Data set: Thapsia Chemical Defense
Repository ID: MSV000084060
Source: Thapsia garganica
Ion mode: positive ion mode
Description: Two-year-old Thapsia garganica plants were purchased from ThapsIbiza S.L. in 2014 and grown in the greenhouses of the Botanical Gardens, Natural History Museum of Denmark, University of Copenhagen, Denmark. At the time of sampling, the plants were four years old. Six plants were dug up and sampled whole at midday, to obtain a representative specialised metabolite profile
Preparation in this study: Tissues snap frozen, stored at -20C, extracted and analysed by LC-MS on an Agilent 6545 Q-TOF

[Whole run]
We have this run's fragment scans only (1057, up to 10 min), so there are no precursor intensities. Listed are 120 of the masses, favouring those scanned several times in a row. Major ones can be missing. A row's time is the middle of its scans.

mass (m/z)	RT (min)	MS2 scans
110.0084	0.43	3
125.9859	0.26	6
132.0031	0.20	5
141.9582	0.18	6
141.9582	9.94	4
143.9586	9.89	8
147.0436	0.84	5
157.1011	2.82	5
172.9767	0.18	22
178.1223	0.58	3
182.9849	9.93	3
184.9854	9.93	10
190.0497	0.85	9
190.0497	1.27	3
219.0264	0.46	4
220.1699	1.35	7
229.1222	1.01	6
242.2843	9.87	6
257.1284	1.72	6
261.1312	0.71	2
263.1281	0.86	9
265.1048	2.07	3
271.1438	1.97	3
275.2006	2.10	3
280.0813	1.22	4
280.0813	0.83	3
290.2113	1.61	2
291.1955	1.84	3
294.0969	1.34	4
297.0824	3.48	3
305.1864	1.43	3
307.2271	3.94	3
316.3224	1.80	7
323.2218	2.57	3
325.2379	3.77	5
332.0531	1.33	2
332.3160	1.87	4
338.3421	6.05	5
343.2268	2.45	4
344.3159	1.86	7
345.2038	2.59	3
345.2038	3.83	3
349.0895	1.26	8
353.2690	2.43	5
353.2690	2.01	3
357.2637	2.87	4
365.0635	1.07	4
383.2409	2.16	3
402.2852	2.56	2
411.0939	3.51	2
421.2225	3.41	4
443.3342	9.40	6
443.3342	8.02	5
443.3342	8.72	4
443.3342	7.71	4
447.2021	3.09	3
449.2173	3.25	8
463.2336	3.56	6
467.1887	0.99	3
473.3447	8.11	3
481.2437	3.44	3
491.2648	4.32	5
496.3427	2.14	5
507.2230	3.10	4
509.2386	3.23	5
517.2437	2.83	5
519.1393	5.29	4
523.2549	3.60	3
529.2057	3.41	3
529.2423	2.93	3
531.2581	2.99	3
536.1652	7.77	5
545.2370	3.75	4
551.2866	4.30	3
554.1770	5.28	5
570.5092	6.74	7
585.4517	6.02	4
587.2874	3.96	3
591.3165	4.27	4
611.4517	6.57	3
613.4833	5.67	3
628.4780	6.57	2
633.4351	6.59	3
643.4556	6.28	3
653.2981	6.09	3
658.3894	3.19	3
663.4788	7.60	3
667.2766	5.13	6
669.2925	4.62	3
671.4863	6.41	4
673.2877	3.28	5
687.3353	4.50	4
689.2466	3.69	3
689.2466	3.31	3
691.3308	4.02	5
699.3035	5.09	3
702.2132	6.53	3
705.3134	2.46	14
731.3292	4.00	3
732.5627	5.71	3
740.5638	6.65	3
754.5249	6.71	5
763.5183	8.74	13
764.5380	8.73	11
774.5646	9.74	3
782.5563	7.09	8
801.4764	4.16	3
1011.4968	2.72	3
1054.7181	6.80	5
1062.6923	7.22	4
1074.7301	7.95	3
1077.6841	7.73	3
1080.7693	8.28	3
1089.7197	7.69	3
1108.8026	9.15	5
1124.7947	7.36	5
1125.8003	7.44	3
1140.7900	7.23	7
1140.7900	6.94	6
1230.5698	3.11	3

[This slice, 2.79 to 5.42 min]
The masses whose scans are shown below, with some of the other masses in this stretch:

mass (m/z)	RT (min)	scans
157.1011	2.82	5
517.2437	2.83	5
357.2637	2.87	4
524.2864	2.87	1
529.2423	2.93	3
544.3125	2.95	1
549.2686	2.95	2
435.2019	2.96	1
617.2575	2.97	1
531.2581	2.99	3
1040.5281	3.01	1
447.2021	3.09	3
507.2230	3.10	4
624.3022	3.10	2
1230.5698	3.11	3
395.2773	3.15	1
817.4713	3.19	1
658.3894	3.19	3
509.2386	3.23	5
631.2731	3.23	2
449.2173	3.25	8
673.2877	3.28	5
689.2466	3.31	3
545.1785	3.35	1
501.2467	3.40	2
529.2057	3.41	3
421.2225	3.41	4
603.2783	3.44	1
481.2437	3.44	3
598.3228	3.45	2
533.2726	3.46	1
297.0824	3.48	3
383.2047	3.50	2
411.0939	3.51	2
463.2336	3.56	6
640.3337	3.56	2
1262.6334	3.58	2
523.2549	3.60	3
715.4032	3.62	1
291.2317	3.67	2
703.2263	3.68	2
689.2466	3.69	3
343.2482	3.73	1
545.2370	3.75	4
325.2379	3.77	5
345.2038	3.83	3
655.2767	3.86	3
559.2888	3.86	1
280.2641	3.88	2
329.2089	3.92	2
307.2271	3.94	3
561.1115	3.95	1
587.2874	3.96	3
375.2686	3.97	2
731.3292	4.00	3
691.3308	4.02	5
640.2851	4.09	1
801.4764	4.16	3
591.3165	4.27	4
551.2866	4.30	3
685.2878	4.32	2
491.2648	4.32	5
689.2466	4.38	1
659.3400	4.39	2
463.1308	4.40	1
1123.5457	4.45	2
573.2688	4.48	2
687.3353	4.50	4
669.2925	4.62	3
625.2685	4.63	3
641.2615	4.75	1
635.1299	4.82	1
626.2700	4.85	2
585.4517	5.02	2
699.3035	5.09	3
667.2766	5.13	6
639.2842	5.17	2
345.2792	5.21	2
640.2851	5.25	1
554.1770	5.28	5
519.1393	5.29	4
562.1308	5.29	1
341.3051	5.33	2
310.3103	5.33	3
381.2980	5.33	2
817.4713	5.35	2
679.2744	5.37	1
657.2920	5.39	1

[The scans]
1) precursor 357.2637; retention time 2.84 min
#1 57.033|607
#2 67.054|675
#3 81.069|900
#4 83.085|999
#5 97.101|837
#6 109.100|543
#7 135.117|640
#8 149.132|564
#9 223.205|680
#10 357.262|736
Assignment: Tentative composition C20H37O5+. (p = 0.86).
Annotated peaks: 357.262 = C20H37O5+ precursor | 223.205 = C15H27O+ | 149.132 = C11H17+ | 135.117 = C10H15+ | 109.100 = C8H13+ | 97.101 = C7H13+ | 83.085 = C6H11+ | 81.069 = C6H9+ | 67.054 = C5H7+ | 57.033 = C3H5O+

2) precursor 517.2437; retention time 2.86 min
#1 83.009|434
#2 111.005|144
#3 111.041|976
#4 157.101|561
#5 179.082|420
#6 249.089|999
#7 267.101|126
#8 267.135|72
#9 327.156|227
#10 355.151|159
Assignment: Tentative composition C28H37O9+. A better scan would help confirm this. (p = 0.70).
Annotated peaks: 355.151 = C21H23O5+ | 327.156 = C20H23O4+ | 267.101 = C17H15O3+ | 249.089 = C17H13O2+ | 157.101 = C12H13+

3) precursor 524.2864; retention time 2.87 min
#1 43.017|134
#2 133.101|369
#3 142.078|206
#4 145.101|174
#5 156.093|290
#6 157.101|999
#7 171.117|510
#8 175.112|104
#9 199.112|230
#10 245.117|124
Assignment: By mass alone: 171.117 C13H15+, 157.101 C12H13+, 145.101 C11H13+, 133.101 C10H13+, 43.017 C2H3O+. Tentative formulas, best first: C27H42NO9+ 0.31.

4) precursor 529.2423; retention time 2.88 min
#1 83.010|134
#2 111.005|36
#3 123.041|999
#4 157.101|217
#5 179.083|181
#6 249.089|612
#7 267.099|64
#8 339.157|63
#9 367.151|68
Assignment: Tentative composition C27H38NaO9+. (p = 0.57).
Annotated peaks: 367.151 = C20H24NaO5+ | 157.101 = C12H13+ | 123.041 = C5H8NaO2+ | 83.010 = C2H4NaO2+
Chance of each structure for C27H38O9 [M+Na]+: CC=C(C)C(=O)OC1C=C(C)C2C3OC(=O)C(C)(O)C3C(OC(=O)C(C)CC)CC(C)(OC(C)=O)C12 0.21 | not listed 0.79

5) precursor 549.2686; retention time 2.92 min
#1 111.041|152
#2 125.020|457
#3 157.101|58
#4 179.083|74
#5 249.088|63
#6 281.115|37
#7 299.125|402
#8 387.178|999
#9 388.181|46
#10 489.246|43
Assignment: Tentative composition C27H42NaO10+. (p = 0.71).
Annotated peaks: 387.178 = C20H28NaO6+ | 157.101 = C12H13+ | 125.020 = C4H6NaO3+ | 111.041 = C4H8NaO2+

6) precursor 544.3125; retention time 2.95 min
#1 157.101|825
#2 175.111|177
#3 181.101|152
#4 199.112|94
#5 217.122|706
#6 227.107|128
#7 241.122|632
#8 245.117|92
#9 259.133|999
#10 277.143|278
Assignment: C27H46NO10+; most likely C27H42O10 as [M+NH4]+. No structure assigned. (p = 0.96).
Annotated peaks: 277.143 = C16H21O4+ | 259.133 = C16H19O3+ | 245.117 = C15H17O3+ | 241.122 = C16H17O2+ | 227.107 = C15H15O2+ | 217.122 = C14H17O2+ | 199.112 = C14H15O+ | 181.101 = C14H13+ | 175.111 = C12H15O+ | 157.101 = C12H13+

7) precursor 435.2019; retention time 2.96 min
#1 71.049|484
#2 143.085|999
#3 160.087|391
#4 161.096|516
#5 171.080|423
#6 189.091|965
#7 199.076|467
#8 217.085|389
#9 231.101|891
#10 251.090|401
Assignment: Probably not a sample metabolite as such: calcium adduct ion, CaC17H35N2O8+. (p = 0.58)

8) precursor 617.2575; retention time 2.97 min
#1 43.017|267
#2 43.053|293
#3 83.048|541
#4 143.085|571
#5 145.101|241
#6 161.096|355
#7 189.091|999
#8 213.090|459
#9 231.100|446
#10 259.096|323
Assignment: Tentatively CC=C(C)C(=O)OC1C(C)=C2C(C1OC(=O)CCC)C(C)(OC(C)=O)CC(OC(=O)CCC)C1(O)C2OC(=O)C1(C)O (C30H42O12, [M+Na]+). A better scan would help confirm this. (p = 0.65).
Annotated peaks: 259.096 = C15H15O4+ | 189.091 = C12H13O2+ | 161.096 = C11H13O+ | 145.101 = C11H13+ | 143.085 = C11H11+ | 83.048 = C5H7O+ | 43.053 = C3H7+ | 43.017 = C2H3O+
Chance of each structure for C30H42O12 [M+Na]+: CC=C(C)C(=O)OC1C(C)=C2C(C1OC(=O)CCC)C(C)(OC(C)=O)CC(OC(=O)CCC)C1(O)C2OC(=O)C1(C)O 0.65 | not listed 0.35

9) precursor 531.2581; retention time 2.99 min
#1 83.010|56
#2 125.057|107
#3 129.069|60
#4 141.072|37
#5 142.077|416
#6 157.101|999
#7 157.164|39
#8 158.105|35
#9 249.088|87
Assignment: C27H40NaO9+; most likely C27H40O9 as [M+Na]+. No structure assigned. This ion alone may not settle the call. (p = 0.81).
Annotated peaks: 249.088 = C15H14NaO2+ | 157.101 = C12H13+ | 142.077 = C11H10+• | 129.069 = C10H9+ | 125.057 = C5H10NaO2+ | 83.010 = C2H4NaO2+

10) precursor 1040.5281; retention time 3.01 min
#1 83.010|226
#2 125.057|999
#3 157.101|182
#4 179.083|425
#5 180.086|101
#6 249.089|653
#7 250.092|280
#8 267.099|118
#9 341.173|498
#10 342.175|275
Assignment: The ion is C54H80NaO18+. What was isolated is the M+1 isotope of that ion. (p = 0.95)

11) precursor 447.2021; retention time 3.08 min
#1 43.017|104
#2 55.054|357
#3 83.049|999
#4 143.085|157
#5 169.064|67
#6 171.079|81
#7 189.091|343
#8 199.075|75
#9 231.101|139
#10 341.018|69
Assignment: C24H31O8+; most likely C24H30O8 as [M+H]+. No structure assigned. (p = 0.80).
Annotated peaks: 231.101 = C14H15O3+ | 199.075 = C13H11O2+ | 189.091 = C12H13O2+ | 171.079 = C12H11O+ | 169.064 = C12H9O+ | 143.085 = C11H11+ | 83.049 = C5H7O+ | 55.054 = C4H7+ | 43.017 = C2H3O+

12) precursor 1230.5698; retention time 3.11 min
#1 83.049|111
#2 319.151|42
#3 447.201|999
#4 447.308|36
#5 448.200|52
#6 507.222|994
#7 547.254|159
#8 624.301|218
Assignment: Tentative composition C62H88NO24+. This ion alone may not settle the call. (p = 0.73).
Annotated peaks: 507.222 = C26H35O10+ | 448.200 = C16H34NO13+ | 447.201 = C24H31O8+ | 319.151 = C18H23O5+ | 83.049 = C5H7O+

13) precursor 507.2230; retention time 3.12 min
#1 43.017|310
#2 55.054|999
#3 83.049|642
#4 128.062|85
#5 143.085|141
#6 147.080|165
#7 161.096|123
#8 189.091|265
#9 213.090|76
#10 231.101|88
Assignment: Tentative composition C26H35O10+. (p = 0.59).
Annotated peaks: 231.101 = C14H15O3+ | 213.090 = C14H13O2+ | 189.091 = C12H13O2+ | 161.096 = C11H13O+ | 147.080 = C10H11O+ | 143.085 = C11H11+ | 83.049 = C5H7O+ | 55.054 = C4H7+ | 43.017 = C2H3O+

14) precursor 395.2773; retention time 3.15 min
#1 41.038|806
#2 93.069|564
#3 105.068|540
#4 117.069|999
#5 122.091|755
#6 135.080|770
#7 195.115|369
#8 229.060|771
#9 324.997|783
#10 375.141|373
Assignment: Tentative composition C23H39O5+. Some main peaks are unassigned, so the spectrum may be mixed.

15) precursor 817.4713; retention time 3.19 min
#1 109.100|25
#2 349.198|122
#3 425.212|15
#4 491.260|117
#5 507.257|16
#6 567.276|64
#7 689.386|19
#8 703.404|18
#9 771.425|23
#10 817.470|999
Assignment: Tentative composition C43H70NaO13+. A better scan would help confirm this. (p = 0.82).
Annotated peaks: 817.470 = C43H70NaO13+ precursor | 771.425 = C41H64NaO12+ (loss of C2H6O)
Chance of each structure for C43H70O13 [M+Na]+: CCOC1(C(=O)C(C)C)CC(C)C2C(CC3(C)C4CC(O)C5C(C)(C)C(OC6OCC(O)C(O)C6OC6OC(C)C(O)C(O)C6O)CCC56CC46CCC23C)O1 0.10 | COC(=O)C1OC(OC2C(OC3CCC4(C)C(CCC5(C)C4CC=C4C6CC(C)(CO)CCC6(C)CCC45C)C3(C)C)OC(CO)C(O)C2O)C(O)C(O)C1O 0.06 | not listed 0.84

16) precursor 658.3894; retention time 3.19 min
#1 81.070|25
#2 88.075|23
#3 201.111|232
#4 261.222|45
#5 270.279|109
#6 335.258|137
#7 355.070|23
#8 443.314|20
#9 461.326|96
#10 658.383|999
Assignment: By mass alone: 88.075 C4H10NO+, 81.070 C6H9+.

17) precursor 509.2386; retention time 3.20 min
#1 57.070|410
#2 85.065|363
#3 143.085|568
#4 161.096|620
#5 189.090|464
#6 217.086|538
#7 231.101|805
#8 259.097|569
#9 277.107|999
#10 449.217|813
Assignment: Tentative composition C26H37O10+. (p = 0.77).
Annotated peaks: 449.217 = C24H33O8+ (loss of C2H4O2) | 277.107 = C15H17O5+ | 259.097 = C15H15O4+ | 231.101 = C14H15O3+ | 217.086 = C13H13O3+ | 189.090 = C12H13O2+ | 161.096 = C11H13O+ | 143.085 = C11H11+ | 85.065 = C5H9O+ | 57.070 = C4H9+

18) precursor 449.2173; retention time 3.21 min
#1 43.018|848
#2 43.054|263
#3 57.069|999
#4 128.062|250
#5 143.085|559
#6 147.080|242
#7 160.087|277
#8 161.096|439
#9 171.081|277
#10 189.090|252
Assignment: Tentative composition C24H33O8+. (p = 0.64).
Annotated peaks: 189.090 = C12H13O2+ | 171.081 = C12H11O+ | 161.096 = C11H13O+ | 160.087 = C11H12O+• | 147.080 = C10H11O+ | 143.085 = C11H11+ | 128.062 = C10H8+• | 57.069 = C4H9+ | 43.054 = C3H7+ | 43.018 = C2H3O+

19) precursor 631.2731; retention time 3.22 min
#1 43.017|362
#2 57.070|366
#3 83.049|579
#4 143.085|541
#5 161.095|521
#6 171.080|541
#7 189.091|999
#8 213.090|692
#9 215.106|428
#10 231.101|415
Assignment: Tentative composition C31H44NaO12+. A better scan would help confirm this. (p = 0.71).
Annotated peaks: 231.101 = C14H15O3+ | 215.106 = C14H15O2+ | 213.090 = C14H13O2+ | 189.091 = C12H13O2+ | 171.080 = C12H11O+ | 161.095 = C11H13O+ | 143.085 = C11H11+ | 83.049 = C5H7O+ | 57.070 = C4H9+ | 43.017 = C2H3O+

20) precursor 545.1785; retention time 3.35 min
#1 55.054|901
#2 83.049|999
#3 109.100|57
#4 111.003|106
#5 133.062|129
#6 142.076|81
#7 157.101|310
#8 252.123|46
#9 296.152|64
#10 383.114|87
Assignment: C26H34KO10+; most likely C26H34O10 as [M+K]+. No structure assigned. (p = 0.89). Class: Benzodioxoles. This ion alone may not settle the call.
Annotated peaks: 157.101 = C12H13+ | 109.100 = C8H13+ | 83.049 = C5H7O+ | 55.054 = C4H7+

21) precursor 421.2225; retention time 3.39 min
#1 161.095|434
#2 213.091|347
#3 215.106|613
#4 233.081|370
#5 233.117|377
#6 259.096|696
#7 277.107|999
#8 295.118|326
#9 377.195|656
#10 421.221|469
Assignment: Tentative composition C23H33O7+. Possibly formed in the source. (p = 0.59).
Annotated peaks: 421.221 = C23H33O7+ precursor | 377.195 = C21H29O6+ (loss of C2H4O) | 295.118 = C15H19O6+ | 277.107 = C15H17O5+ | 259.096 = C15H15O4+ | 233.117 = C14H17O3+ | 233.081 = C13H13O4+ | 215.106 = C14H15O2+ | 213.091 = C14H13O2+ | 161.095 = C11H13O+

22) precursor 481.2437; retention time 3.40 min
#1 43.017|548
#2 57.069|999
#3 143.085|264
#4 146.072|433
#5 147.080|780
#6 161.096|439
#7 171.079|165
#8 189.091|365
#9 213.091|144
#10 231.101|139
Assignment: Tentative composition C25H37O9+. (p = 0.56).
Annotated peaks: 231.101 = C14H15O3+ | 213.091 = C14H13O2+ | 189.091 = C12H13O2+ | 171.079 = C12H11O+ | 161.096 = C11H13O+ | 147.080 = C10H11O+ | 146.072 = C10H10O+• | 143.085 = C11H11+ | 57.069 = C4H9+ | 43.017 = C2H3O+

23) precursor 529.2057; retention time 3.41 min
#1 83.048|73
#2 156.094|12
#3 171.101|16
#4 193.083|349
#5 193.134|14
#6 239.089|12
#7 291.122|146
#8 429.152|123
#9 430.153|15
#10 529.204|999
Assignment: Appears at about the same time as scan 20, and together they fit one molecule, C26H34O10, as [M+K]+ there and [M+Na]+ here. Likely Neohelmanthicin A, CC=C(C)C(=O)OC(c1cc(OC)c2c(c1)OCO2)C(C)OC(=O)C(C)(O)C(C)OC(=O)C(C)=CC (C26H34O10, [M+Na]+). (p = 0.72).
Annotated peaks: 529.204 = C26H34NaO10+ precursor | 291.122 = C16H19O5+ (*C(C)C(OC(=O)C(C)=CC)c1cc(OC)c2c(c1)OCO2) | 193.083 = C9H14NaO3+ | 171.101 = C9H15O3+ (*C(C)(O)C(C)OC(=O)C(C)=CC) | 83.048 = C5H7O+ (*C(=O)C(C)=CC)
Chance of each structure for C26H34O10 [M+Na]+: Neohelmanthicin A, CC=C(C)C(=O)OC(c1cc(OC)c2c(c1)OCO2)C(C)OC(=O)C(C)(O)C(C)OC(=O)C(C)=CC 0.72 | CC=C(C)C(=O)OC(c1cc(OC)c2c(c1)OCO2)C(C)OC(=O)C(C)(OC(=O)C(C)=CC)C(C)O 0.03 | not listed 0.25

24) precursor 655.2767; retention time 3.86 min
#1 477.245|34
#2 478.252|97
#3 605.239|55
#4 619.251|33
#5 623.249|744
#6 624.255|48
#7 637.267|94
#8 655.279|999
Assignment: Tentative composition C36H39N4O8+. (p = 0.68).
Annotated peaks: 655.279 = C36H39N4O8+ precursor | 637.267 = C36H37N4O7+ (loss of H2O) | 623.249 = C35H35N4O7+ (loss of CH4O) | 619.251 = C36H35N4O6+ (loss of 2 H2O) | 605.239 = C35H33N4O6+

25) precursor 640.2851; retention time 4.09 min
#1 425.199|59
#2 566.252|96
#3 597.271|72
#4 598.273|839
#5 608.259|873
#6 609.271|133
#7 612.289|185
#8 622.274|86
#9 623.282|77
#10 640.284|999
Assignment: Neutral losses: CO to 612.289, CH4O to 608.259, C2H2O to 598.273. Tentative formulas, best first: C33H42N3O10+ 0.16.

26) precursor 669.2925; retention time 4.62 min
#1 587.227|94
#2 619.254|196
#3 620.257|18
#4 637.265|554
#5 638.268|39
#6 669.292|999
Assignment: Tentative composition C37H41N4O8+. (p = 0.64).
Annotated peaks: 669.292 = C37H41N4O8+ precursor | 637.265 = C36H37N4O7+ (loss of CH4O) | 619.254 = C36H35N4O6+ | 587.227 = C35H31N4O5+

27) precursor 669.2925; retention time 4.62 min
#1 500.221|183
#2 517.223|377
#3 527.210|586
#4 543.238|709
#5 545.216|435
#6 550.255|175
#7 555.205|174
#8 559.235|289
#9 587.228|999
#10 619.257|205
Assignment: C37H41N4O8+; most likely C37H40N4O8 as [M+H]+. No structure assigned. (p = 0.78).
Annotated peaks: 619.257 = C36H35N4O6+ | 587.228 = C35H31N4O5+ | 555.205 = C34H27N4O4+ | 545.216 = C32H33O8+ | 527.210 = C26H31N4O8+ | 500.221 = C34H30NO3+

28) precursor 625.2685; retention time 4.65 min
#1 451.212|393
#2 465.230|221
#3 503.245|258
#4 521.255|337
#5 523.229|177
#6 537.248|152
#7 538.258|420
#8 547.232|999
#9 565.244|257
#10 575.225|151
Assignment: Tentative composition C35H37N4O7+. A better scan would help confirm this. (p = 0.76).
Annotated peaks: 575.225 = C34H31N4O5+ | 565.244 = C33H33N4O5+ (loss of C2H4O2) | 547.232 = C33H31N4O4+ (loss of C2H6O3) | 538.258 = C34H36NO5+ (loss of CHN3O2) | 537.248 = C32H33N4O4+ (loss of C3H4O3)

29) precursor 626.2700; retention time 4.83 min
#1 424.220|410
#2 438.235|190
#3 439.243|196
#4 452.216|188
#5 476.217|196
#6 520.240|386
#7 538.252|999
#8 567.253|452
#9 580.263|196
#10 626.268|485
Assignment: Tentative composition C35H37N4O7+. What was isolated is the M+1 isotope of that ion. (p = 0.68)

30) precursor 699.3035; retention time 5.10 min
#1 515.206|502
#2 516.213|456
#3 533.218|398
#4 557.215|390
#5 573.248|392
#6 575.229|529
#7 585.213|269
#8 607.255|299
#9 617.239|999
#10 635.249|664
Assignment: C38H43N4O9+; most likely C38H42N4O9 as [M+H]+. No structure assigned. (p = 0.86). Class: Tetrapyrroles and derivatives. A better scan would help confirm this.
Annotated peaks: 635.249 = C36H35N4O7+ | 617.239 = C36H33N4O6+ | 607.255 = C35H35N4O6+ (loss of C3H8O3) | 557.215 = C33H33O8+ | 515.206 = C31H31O7+
Chance of each structure for C38H42N4O9 [M+H]+: COC(=O)CCC1=C(CC(=O)OC)c2cc3[nH]c(cc4nc(cc5[nH]c(cc1n2)c(CCC(=O)OC)c5CC(=O)OC)C(C)(C)C4=O)c(C)c3C 0.09 | COC(=O)CCC1=C(CC(=O)OC)c2cc3[nH]c(cc4nc(cc5[nH]c(cc1n2)c(CCC(=O)OC)c5CC(=O)OC)C(=O)C4(C)C)c(C)c3C 0.05 | not listed 0.86

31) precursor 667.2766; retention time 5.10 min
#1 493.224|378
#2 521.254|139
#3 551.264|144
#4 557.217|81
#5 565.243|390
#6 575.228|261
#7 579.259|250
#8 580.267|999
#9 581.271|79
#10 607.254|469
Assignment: C37H39N4O8+; most likely C37H38N4O8 as [M+H]+. No structure assigned. A better scan would help confirm this. (p = 0.90).
Annotated peaks: 607.254 = C35H35N4O6+ (loss of C2H4O2) | 579.259 = C34H35N4O5+ (loss of C3H4O3) | 575.228 = C34H31N4O5+ (loss of C3H8O3) | 565.243 = C33H33N4O5+

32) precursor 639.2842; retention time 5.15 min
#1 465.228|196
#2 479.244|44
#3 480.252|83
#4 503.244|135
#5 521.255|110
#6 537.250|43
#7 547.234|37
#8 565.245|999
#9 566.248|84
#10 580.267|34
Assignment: Tentative composition C36H39N4O7+. (p = 0.61).
Annotated peaks: 565.245 = C33H33N4O5+ (loss of C3H6O2) | 537.250 = C32H33N4O4+

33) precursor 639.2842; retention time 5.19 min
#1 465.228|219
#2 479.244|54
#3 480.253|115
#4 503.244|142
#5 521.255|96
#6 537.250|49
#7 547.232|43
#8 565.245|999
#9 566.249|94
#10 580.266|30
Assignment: Tentative composition C36H39N4O7+. (p = 0.61).
Annotated peaks: 565.245 = C33H33N4O5+ (loss of C3H6O2) | 547.232 = C33H31N4O4+ (loss of C3H8O3) | 537.250 = C32H33N4O4+ | 480.253 = C32H34NO3+

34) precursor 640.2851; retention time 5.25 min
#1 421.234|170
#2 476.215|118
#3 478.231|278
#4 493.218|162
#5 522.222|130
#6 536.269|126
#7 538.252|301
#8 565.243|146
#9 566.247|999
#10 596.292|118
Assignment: Neutral losses: CO2 to 596.292, C6H10O5 to 478.231.

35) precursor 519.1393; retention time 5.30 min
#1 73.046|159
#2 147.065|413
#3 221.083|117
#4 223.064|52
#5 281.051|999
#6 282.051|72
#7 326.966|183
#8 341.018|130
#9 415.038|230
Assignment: Reads as siloxane background ion. (p = 0.95)

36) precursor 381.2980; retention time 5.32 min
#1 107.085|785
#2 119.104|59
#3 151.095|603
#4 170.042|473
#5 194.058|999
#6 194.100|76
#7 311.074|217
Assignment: The ion is C21H42NaO4+. This ion alone may not settle the call.

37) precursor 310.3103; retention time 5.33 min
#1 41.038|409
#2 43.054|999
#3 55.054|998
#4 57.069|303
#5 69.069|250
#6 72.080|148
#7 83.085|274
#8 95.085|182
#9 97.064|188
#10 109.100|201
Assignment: Tentatively the lipid FA 20:1 amide (C20H39NO, [M+H]+). (p = 0.53).
Annotated peaks: 109.100 = C8H13+ | 97.064 = C6H9O+ | 95.085 = C7H11+ | 83.085 = C6H11+ | 72.080 = C4H10N+ | 69.069 = C5H9+ | 57.069 = C4H9+ | 55.054 = C4H7+ | 43.054 = C3H7+ | 41.038 = C3H5+

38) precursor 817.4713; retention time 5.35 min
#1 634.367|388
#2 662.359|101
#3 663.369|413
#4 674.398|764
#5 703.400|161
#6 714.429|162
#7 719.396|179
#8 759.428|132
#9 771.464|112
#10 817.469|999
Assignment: Tentative composition C43H70NaO13+. A better scan would help confirm this. (p = 0.63).
Annotated peaks: 817.469 = C43H70NaO13+ precursor | 771.464 = C42H68NaO11+ (loss of CH2O2)

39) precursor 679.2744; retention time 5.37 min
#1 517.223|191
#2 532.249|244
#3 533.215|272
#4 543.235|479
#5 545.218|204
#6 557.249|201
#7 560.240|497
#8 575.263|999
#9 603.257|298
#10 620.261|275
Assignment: Neutral losses: C6H10O4 to 533.215, C6H10O5 to 517.223.

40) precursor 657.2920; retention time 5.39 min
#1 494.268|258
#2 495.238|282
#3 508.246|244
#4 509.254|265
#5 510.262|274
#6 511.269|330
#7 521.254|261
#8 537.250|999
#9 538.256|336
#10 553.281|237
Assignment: C36H41N4O8+; most likely C36H40N4O8 as [M+H]+. No structure assigned. (p = 0.71).
Annotated peaks: 495.238 = C30H31N4O3+ | 494.268 = C33H36NO3+

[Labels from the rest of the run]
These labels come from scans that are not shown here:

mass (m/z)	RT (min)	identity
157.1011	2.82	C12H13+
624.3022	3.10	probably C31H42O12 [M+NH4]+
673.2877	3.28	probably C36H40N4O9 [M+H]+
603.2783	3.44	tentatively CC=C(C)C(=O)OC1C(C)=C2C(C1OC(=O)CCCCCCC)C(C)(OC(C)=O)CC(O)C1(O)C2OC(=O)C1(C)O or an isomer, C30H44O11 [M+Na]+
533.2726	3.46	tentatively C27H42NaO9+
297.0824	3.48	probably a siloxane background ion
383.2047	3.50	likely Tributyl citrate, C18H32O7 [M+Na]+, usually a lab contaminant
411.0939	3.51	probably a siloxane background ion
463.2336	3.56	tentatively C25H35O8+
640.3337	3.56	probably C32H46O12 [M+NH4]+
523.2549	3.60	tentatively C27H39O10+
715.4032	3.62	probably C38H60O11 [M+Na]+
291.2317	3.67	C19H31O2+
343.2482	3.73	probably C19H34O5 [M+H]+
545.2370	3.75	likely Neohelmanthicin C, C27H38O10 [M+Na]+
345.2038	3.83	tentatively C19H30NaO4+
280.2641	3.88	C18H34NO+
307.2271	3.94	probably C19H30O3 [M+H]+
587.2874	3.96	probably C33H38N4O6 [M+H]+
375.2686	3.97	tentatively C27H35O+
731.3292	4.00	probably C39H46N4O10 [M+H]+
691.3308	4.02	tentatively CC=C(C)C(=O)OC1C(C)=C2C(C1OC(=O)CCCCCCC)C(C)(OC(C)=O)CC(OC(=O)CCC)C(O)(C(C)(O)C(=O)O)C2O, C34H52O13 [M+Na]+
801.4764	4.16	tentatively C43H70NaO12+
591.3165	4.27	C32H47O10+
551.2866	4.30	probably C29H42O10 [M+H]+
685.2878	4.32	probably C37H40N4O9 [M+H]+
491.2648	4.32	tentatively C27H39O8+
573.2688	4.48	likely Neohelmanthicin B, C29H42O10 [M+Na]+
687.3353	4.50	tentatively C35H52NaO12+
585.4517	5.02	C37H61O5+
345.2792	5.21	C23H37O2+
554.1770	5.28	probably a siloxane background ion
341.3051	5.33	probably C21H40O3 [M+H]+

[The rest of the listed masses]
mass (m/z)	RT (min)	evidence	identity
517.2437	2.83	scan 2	tentatively C28H37O9+
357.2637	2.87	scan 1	tentatively C20H37O5+
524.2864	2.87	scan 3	no label
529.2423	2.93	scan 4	tentatively C27H38NaO9+
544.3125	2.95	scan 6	probably C27H42O10 [M+NH4]+
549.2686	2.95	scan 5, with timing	probably [M+Na]+ of the molecule that gives 544.3125 (C27H42O10)
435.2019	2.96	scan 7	probably a calcium adduct ion
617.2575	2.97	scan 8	tentatively CC=C(C)C(=O)OC1C(C)=C2C(C1OC(=O)CCC)C(C)(OC(C)=O)CC(OC(=O)CCC)C1(O)C2OC(=O)C1(C)O, C30H42O12 [M+Na]+
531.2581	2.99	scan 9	probably C27H40O9 [M+Na]+
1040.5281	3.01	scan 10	perhaps an isotope peak of C54H80NaO18+
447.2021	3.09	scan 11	probably C24H30O8 [M+H]+
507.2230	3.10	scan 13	tentatively C26H35O10+
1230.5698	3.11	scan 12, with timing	probably [2M+NH4]+ of the molecule that gives 624.3022 (C31H42O12)
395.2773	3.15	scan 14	tentatively C23H39O5+ (the spectrum may be mixed)
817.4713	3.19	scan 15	tentatively C43H70NaO13+
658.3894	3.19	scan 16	no label
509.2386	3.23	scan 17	tentatively C26H37O10+
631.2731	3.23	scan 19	tentatively C31H44NaO12+
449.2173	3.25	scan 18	tentatively C24H33O8+
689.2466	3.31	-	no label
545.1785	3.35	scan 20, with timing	probably [M+K]+ of the molecule that gives 529.2057 (likely Neohelmanthicin A)
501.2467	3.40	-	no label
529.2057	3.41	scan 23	likely Neohelmanthicin A, C26H34O10 [M+Na]+
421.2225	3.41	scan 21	tentatively C23H33O7+
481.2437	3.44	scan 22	tentatively C25H37O9+
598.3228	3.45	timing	probably [M+NH4]+ of the molecule that gives 603.2783 (C30H44O11)
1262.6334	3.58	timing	probably [2M+NH4]+ of the molecule that gives 640.3337 (C32H46O12)
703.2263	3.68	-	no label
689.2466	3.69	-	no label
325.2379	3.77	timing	probably [M+H-H2O]+ of the molecule that gives 343.2482 (C19H34O5)
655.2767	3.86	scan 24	tentatively C36H39N4O8+
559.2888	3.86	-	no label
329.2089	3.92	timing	probably [M+Na]+ of the molecule that gives 307.2271 (C19H30O3)
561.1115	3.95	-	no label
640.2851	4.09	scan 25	no label
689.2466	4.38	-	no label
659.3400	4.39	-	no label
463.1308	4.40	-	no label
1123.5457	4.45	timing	probably [2M+Na]+ of the molecule that gives 573.2688 (likely Neohelmanthicin B)
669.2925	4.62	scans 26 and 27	probably C37H40N4O8 [M+H]+
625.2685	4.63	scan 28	tentatively C35H37N4O7+
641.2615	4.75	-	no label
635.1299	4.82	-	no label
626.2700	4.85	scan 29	perhaps an isotope peak of C35H37N4O7+
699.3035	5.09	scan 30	probably C38H42N4O9 [M+H]+
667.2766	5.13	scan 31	probably C37H38N4O8 [M+H]+
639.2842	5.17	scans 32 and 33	tentatively C36H39N4O7+
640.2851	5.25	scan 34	no label
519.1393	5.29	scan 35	probably a siloxane background ion
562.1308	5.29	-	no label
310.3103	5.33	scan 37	tentatively FA 20:1 amide, C20H39NO [M+H]+
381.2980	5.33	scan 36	probably C21H42NaO4+
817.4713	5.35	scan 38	tentatively C43H70NaO13+
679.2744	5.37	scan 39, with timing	probably [M+Na]+ of the molecule that gives 657.2920 (C36H40N4O8)
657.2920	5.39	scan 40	probably C36H40N4O8 [M+H]+

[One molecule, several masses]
- At 2.95 min, 2 masses probably come from one molecule, C27H42O10: 544.3125 [M+NH4]+ and 549.2686 [M+Na]+.
- At 3.10 min, 2 masses probably come from one molecule, C31H42O12: 624.3022 [M+NH4]+ and 1230.5698 [2M+NH4]+.
- At 3.41 min, 2 masses probably come from one molecule, likely Neohelmanthicin A (C26H34O10): 529.2057 [M+Na]+ and 545.1785 [M+K]+.
- At 3.44 min, 2 masses probably come from one molecule, tentatively CC=C(C)C(=O)OC1C(C)=C2C(C1OC(=O)CCCCCCC)C(C)(OC(C)=O)CC(O)C1(O)C2OC(=O)C1(C)O or an isomer (C30H44O11): 603.2783 [M+Na]+ and 598.3228 [M+NH4]+.
- At 3.56 min, 2 masses probably come from one molecule, C32H46O12: 640.3337 [M+NH4]+ and 1262.6334 [2M+NH4]+.
- At 3.73 min, 2 masses probably come from one molecule, C19H34O5: 343.2482 [M+H]+ and 325.2379 [M+H-H2O]+.
- At 3.94 min, 2 masses probably come from one molecule, C19H30O3: 307.2271 [M+H]+ and 329.2089 [M+Na]+.
- At 4.48 min, 2 masses probably come from one molecule, likely Neohelmanthicin B (C29H42O10): 573.2688 [M+Na]+ and 1123.5457 [2M+Na]+.
- At 5.39 min, 2 masses probably come from one molecule, C36H40N4O8: 657.2920 [M+H]+ and 679.2744 [M+Na]+.